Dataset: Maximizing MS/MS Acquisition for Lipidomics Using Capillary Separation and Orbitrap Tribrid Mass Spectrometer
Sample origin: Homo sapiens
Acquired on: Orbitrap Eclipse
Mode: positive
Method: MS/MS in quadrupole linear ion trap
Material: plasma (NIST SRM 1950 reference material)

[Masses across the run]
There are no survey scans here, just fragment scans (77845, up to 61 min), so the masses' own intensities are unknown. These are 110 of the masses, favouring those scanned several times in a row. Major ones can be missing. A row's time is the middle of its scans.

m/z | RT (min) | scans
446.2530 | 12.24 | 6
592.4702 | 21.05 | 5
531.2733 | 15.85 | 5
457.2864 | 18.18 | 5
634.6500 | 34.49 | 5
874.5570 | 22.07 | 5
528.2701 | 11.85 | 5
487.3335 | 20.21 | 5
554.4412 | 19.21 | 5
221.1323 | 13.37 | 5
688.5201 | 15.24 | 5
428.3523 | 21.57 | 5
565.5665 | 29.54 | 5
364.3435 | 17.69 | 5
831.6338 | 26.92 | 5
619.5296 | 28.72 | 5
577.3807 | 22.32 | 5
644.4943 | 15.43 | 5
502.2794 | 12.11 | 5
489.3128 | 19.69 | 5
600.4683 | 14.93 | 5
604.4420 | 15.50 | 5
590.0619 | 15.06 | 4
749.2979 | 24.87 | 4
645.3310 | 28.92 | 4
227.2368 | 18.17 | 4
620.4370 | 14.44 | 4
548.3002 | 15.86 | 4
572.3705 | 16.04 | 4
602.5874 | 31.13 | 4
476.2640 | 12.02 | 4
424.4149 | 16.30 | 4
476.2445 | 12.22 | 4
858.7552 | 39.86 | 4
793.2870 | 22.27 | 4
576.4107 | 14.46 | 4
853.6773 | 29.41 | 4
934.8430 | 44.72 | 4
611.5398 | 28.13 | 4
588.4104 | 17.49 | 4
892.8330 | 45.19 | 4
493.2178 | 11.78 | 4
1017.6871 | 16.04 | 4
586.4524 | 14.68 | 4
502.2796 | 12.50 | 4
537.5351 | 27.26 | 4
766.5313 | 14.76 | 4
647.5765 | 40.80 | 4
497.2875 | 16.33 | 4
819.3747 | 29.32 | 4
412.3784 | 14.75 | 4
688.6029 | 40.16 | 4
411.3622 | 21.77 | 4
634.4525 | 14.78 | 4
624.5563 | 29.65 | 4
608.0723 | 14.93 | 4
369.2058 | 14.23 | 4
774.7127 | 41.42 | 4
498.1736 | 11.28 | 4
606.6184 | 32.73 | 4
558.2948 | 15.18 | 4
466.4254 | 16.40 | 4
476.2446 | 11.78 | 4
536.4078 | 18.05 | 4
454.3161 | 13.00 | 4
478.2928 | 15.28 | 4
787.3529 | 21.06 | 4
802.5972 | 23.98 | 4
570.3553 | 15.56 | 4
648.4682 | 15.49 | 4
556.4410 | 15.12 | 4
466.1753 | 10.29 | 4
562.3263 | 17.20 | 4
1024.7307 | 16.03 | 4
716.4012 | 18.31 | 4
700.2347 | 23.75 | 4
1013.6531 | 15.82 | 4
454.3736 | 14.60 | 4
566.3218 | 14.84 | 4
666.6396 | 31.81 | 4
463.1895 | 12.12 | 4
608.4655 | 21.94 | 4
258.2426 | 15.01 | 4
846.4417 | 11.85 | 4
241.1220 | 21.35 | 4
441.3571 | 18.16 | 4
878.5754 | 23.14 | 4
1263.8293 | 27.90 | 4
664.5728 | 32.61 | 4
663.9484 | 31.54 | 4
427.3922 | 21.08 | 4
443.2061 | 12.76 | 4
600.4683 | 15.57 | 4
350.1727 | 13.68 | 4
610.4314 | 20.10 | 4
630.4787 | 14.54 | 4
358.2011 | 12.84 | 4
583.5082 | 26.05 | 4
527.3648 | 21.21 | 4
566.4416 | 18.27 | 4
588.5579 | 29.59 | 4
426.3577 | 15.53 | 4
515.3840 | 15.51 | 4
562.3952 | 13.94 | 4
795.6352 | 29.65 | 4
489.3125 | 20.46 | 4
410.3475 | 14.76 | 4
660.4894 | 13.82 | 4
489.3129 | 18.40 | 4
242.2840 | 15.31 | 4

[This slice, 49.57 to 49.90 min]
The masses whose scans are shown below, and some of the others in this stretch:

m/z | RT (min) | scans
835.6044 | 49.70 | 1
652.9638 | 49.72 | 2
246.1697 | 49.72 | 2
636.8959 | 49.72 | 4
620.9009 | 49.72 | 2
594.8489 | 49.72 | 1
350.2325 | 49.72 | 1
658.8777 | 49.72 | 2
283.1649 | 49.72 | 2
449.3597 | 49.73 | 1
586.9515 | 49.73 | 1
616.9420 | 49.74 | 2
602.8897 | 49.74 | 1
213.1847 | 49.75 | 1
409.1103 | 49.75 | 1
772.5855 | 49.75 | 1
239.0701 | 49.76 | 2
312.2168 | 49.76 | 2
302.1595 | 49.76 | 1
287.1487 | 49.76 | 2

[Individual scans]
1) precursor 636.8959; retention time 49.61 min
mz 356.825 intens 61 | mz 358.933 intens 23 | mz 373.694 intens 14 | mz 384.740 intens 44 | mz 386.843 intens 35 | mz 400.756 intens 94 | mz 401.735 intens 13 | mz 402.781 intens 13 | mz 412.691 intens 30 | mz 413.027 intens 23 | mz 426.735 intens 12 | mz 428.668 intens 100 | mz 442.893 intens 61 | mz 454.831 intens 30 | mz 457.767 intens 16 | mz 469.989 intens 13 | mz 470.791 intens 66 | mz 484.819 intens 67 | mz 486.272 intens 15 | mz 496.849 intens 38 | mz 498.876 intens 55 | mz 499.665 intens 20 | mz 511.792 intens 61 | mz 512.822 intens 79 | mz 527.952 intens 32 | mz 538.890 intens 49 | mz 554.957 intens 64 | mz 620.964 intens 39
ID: Likely inorganic or metal-containing ion. (p = 0.65)

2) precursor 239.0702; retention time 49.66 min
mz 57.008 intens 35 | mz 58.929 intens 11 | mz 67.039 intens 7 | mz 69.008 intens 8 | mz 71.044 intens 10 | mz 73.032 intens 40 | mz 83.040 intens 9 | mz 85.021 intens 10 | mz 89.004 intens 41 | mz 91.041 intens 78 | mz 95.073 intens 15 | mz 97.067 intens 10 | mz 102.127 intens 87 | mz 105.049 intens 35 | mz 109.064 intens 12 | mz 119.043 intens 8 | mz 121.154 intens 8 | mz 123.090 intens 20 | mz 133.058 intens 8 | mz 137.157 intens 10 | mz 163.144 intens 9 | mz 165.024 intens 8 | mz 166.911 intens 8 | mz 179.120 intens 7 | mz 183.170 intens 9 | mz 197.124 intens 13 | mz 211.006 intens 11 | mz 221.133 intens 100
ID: Unknown.

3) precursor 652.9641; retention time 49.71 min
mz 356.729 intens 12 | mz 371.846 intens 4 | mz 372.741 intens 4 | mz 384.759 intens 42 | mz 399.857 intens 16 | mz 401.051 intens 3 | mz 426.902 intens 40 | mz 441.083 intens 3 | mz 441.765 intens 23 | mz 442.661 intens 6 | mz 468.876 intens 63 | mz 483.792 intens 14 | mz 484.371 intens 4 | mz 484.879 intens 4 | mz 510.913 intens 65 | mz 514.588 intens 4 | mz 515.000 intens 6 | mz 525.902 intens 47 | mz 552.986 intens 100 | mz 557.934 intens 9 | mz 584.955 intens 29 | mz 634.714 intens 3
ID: Likely inorganic or metal-containing ion. (p = 0.65)

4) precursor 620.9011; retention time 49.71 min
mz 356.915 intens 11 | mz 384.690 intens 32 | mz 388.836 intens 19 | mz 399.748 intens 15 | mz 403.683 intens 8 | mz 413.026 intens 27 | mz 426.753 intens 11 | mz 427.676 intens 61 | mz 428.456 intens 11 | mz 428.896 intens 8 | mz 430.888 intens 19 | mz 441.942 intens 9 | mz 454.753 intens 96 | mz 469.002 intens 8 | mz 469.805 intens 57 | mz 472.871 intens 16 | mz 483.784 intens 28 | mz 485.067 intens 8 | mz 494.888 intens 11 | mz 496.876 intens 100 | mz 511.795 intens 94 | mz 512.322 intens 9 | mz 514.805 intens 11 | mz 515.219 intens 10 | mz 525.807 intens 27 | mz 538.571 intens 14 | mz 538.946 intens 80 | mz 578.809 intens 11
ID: Likely inorganic or metal-containing ion. (p = 0.65)

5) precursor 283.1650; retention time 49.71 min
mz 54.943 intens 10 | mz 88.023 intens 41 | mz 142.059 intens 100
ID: Ion formula probably C14H23N2O4+. A better scan would help confirm this. Much of the strong signal is not assigned to this ion.

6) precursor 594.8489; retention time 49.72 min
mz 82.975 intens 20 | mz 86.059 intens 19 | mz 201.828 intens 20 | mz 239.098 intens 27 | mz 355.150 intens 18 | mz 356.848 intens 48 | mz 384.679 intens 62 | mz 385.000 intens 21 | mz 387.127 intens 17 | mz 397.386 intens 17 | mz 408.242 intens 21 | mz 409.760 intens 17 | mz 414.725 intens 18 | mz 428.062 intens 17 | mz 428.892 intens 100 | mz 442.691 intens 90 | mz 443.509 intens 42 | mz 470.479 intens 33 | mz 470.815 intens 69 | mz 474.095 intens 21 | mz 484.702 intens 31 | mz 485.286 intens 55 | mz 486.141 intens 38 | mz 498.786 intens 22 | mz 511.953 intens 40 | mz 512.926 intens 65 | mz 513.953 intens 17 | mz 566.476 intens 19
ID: Likely inorganic or metal-containing ion. (p = 0.65)

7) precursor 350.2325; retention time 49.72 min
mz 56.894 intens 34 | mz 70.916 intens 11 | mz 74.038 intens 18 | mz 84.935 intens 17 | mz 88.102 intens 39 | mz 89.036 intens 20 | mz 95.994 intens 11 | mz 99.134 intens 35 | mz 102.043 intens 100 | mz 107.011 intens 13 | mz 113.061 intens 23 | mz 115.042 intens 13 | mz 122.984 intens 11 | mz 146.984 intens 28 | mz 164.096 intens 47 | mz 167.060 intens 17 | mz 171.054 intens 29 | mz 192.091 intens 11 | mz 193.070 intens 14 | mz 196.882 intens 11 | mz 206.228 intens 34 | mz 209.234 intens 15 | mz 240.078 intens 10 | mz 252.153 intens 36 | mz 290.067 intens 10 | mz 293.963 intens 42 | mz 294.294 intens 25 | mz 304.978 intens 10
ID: Ion formula probably C20H32NO4+. Much of the strong signal is not assigned to this ion.

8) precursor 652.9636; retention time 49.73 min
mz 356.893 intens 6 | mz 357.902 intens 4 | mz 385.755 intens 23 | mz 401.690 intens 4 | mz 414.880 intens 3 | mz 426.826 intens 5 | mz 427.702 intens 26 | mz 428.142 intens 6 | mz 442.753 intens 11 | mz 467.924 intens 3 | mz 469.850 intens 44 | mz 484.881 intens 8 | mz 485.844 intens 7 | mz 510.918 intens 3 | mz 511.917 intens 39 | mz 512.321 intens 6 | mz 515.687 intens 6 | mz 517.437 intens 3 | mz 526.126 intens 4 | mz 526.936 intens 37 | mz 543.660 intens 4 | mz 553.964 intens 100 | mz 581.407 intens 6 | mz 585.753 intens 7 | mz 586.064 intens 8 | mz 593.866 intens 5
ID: Likely inorganic or metal-containing ion. (p = 0.65)

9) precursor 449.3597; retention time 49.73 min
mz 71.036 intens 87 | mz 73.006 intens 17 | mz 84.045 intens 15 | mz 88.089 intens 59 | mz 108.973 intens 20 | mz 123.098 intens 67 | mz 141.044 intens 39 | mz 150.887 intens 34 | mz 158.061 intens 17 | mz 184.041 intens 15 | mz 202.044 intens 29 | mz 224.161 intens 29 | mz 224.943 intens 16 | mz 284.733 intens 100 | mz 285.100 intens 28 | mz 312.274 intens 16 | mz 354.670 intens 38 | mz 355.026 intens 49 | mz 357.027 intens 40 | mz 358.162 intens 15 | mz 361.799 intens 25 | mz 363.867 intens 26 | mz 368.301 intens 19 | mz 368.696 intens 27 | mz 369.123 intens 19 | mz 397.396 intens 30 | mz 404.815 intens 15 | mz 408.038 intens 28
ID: Ion formula probably C26H50NaO4+. This ion alone may not settle the call. Much of the strong signal is not assigned to this ion.

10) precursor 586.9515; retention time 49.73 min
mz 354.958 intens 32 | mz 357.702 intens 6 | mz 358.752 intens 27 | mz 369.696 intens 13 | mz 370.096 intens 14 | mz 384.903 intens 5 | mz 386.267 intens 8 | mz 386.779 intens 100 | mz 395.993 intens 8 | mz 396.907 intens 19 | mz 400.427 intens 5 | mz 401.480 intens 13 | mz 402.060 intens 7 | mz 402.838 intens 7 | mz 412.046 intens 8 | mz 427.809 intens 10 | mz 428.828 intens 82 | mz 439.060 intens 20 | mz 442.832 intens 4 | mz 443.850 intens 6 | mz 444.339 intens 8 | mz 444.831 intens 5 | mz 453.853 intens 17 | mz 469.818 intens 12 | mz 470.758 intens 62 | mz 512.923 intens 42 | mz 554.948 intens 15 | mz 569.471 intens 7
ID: Likely inorganic or metal-containing ion. (p = 0.65)

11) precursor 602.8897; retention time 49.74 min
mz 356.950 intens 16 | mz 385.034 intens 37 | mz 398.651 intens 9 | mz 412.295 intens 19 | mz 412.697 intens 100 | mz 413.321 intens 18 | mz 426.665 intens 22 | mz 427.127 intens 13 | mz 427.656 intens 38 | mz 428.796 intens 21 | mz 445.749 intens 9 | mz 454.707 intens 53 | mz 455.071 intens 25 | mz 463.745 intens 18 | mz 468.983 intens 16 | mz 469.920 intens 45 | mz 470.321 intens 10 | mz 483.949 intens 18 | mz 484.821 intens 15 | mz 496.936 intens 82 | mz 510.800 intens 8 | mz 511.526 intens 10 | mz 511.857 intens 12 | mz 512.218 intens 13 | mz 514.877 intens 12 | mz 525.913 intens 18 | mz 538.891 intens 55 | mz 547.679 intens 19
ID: Likely inorganic or metal-containing ion. (p = 0.65)

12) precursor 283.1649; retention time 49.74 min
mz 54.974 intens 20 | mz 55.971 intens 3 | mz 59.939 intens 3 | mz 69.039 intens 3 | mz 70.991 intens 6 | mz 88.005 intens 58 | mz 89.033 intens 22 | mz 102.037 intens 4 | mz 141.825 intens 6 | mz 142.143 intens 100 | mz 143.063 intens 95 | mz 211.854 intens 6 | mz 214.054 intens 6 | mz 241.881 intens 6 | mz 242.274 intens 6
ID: Ion formula probably C14H23N2O4+. A better scan would help confirm this. Much of the strong signal is not assigned to this ion.

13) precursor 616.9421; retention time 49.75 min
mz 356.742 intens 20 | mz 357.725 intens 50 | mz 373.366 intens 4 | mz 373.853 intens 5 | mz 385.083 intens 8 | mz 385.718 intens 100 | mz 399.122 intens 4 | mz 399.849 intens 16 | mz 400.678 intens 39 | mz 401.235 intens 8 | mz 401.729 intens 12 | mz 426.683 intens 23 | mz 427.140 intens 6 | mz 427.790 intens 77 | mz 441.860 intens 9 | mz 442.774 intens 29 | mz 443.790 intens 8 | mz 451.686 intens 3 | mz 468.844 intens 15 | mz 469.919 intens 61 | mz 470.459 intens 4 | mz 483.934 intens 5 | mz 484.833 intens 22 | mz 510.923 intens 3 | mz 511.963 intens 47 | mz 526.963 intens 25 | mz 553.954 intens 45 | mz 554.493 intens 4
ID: Likely inorganic or metal-containing ion. (p = 0.65)

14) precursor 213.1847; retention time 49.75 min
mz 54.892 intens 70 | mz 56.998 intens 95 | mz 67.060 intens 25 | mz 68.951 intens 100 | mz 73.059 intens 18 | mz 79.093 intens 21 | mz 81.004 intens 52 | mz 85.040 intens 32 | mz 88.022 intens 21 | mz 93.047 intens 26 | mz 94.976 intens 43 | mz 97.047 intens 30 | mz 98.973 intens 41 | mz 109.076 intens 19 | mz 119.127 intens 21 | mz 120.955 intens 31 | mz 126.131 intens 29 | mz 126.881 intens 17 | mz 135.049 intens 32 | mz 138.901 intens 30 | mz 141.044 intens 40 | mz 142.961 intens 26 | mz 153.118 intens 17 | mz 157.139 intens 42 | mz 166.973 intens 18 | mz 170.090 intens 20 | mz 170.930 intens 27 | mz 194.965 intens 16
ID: Ion formula probably C13H25O2+. Much of the strong signal is not assigned to this ion.

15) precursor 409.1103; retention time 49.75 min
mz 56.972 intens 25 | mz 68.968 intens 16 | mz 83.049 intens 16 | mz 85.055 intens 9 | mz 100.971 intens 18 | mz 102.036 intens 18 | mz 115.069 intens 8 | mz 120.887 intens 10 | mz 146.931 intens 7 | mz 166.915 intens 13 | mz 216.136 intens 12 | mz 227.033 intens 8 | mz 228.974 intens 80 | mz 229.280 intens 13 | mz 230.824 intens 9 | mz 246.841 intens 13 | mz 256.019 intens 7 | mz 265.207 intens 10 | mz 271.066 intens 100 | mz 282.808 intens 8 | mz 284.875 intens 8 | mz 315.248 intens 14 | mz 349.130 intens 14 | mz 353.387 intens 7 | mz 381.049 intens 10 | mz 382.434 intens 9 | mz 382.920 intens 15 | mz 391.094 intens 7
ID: Not annotated.

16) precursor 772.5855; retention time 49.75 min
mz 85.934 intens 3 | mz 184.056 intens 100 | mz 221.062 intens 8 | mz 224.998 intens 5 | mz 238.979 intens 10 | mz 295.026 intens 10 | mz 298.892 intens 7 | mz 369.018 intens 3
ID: Ion formula probably C43H83NO8P+.

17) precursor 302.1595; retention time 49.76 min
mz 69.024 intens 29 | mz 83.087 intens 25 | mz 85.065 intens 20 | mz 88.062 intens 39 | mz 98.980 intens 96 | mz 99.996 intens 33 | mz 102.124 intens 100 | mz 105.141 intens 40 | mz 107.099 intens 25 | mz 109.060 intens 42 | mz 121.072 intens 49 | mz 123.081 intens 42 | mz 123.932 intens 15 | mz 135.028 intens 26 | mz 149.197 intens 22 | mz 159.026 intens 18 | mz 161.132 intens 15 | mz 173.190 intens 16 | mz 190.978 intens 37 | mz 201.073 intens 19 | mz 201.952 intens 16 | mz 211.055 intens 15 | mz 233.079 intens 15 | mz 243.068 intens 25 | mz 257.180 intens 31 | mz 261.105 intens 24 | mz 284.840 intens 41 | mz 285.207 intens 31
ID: Composition C14H24NO6+; not identified further. A better scan would help confirm this. Much of the strong signal is not assigned to this ion.

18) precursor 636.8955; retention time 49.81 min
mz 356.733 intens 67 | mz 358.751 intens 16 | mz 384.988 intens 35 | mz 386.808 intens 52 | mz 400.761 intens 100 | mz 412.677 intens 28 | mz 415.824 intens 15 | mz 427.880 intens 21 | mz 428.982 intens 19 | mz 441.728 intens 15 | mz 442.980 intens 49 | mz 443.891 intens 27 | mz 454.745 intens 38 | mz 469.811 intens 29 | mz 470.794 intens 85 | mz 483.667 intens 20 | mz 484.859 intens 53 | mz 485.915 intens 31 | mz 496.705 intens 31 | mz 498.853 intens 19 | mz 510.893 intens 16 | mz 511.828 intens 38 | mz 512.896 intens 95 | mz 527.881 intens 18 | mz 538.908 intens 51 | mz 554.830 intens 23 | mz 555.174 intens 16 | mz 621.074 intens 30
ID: Likely inorganic or metal-containing ion. (p = 0.65)

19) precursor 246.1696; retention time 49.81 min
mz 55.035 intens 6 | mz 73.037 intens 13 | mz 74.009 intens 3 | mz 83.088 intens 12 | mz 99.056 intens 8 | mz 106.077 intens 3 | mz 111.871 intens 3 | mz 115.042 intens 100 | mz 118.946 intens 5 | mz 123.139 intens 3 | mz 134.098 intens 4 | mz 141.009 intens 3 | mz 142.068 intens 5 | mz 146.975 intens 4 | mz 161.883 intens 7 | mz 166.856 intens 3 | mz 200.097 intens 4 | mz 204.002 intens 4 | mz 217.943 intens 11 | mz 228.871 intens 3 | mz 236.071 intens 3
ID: Ion formula probably C12H24NO4+.

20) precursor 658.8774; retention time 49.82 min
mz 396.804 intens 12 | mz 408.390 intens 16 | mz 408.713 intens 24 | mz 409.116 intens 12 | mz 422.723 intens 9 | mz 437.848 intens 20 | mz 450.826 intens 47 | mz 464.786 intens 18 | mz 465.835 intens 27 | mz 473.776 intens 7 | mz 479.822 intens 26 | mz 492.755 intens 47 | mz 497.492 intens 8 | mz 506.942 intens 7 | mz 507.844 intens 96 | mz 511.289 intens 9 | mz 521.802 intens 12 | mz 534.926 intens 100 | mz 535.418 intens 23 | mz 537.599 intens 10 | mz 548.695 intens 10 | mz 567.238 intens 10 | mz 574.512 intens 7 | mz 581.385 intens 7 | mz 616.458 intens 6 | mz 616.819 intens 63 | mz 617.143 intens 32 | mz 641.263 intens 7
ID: Likely inorganic or metal-containing ion. (p = 0.65)

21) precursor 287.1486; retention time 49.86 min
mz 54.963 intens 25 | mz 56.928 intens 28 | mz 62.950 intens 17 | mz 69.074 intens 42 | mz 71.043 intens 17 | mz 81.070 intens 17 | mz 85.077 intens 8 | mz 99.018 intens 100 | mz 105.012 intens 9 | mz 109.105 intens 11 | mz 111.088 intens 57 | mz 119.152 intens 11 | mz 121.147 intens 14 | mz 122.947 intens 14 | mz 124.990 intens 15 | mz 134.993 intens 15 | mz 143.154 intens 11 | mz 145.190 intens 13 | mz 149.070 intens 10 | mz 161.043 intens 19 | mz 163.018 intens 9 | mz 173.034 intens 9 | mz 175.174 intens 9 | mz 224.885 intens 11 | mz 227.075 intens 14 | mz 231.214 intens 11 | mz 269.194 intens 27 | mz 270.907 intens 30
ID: Unassigned.

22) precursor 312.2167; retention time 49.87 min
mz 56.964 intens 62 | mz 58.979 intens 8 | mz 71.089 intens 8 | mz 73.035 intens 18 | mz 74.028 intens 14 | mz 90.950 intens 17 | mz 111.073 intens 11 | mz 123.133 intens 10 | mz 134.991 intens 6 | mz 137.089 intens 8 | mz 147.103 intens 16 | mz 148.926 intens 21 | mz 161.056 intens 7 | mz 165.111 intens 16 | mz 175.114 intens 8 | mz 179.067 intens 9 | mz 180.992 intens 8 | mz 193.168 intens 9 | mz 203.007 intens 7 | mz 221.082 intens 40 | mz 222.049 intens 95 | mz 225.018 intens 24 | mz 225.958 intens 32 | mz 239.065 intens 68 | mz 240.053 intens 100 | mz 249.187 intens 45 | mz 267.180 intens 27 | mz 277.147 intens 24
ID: Ion formula probably C17H30NO4+. Much of the strong signal is not assigned to this ion.

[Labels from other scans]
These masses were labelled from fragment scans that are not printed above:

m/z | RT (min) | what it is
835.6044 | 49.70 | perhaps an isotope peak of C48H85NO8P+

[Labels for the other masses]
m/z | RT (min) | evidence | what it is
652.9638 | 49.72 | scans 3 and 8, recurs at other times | probably an inorganic or metal-containing ion (perhaps background, or a peak's tail)
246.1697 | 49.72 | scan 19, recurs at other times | tentatively C12H24NO4+ (perhaps background, or a peak's tail)
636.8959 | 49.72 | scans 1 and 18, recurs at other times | probably an inorganic or metal-containing ion (perhaps background, or a peak's tail)
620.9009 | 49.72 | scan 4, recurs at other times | probably an inorganic or metal-containing ion (perhaps background, or a peak's tail)
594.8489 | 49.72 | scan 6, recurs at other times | probably an inorganic or metal-containing ion (perhaps background, or a peak's tail)
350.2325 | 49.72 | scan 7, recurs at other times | tentatively C20H32NO4+ (the spectrum may be mixed) (perhaps background, or a peak's tail)
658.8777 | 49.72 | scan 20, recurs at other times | probably an inorganic or metal-containing ion (perhaps background, or a peak's tail)
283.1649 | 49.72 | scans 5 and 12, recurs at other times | tentatively C14H23N2O4+ (the spectrum may be mixed) (perhaps background, or a peak's tail)
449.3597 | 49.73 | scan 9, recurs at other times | tentatively C26H50NaO4+ (the spectrum may be mixed) (perhaps background, or a peak's tail)
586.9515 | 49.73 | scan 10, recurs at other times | probably an inorganic or metal-containing ion (perhaps background, or a peak's tail)
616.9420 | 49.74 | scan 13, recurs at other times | probably an inorganic or metal-containing ion (perhaps background, or a peak's tail)
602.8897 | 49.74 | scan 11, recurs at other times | probably an inorganic or metal-containing ion (perhaps background, or a peak's tail)
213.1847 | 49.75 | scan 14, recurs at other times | tentatively C13H25O2+ (the spectrum may be mixed) (perhaps background, or a peak's tail)
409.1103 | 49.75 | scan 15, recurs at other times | unknown (perhaps background, or a peak's tail)
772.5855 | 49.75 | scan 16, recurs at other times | tentatively C43H83NO8P+ (perhaps background, or a peak's tail)
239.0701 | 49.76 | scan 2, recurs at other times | unknown (perhaps background, or a peak's tail)
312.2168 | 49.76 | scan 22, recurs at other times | tentatively C17H30NO4+ (the spectrum may be mixed) (perhaps background, or a peak's tail)
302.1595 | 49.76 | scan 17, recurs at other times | probably C14H24NO6+ (the spectrum may be mixed) (perhaps background, or a peak's tail)
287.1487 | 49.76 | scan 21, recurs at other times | unknown (perhaps background, or a peak's tail)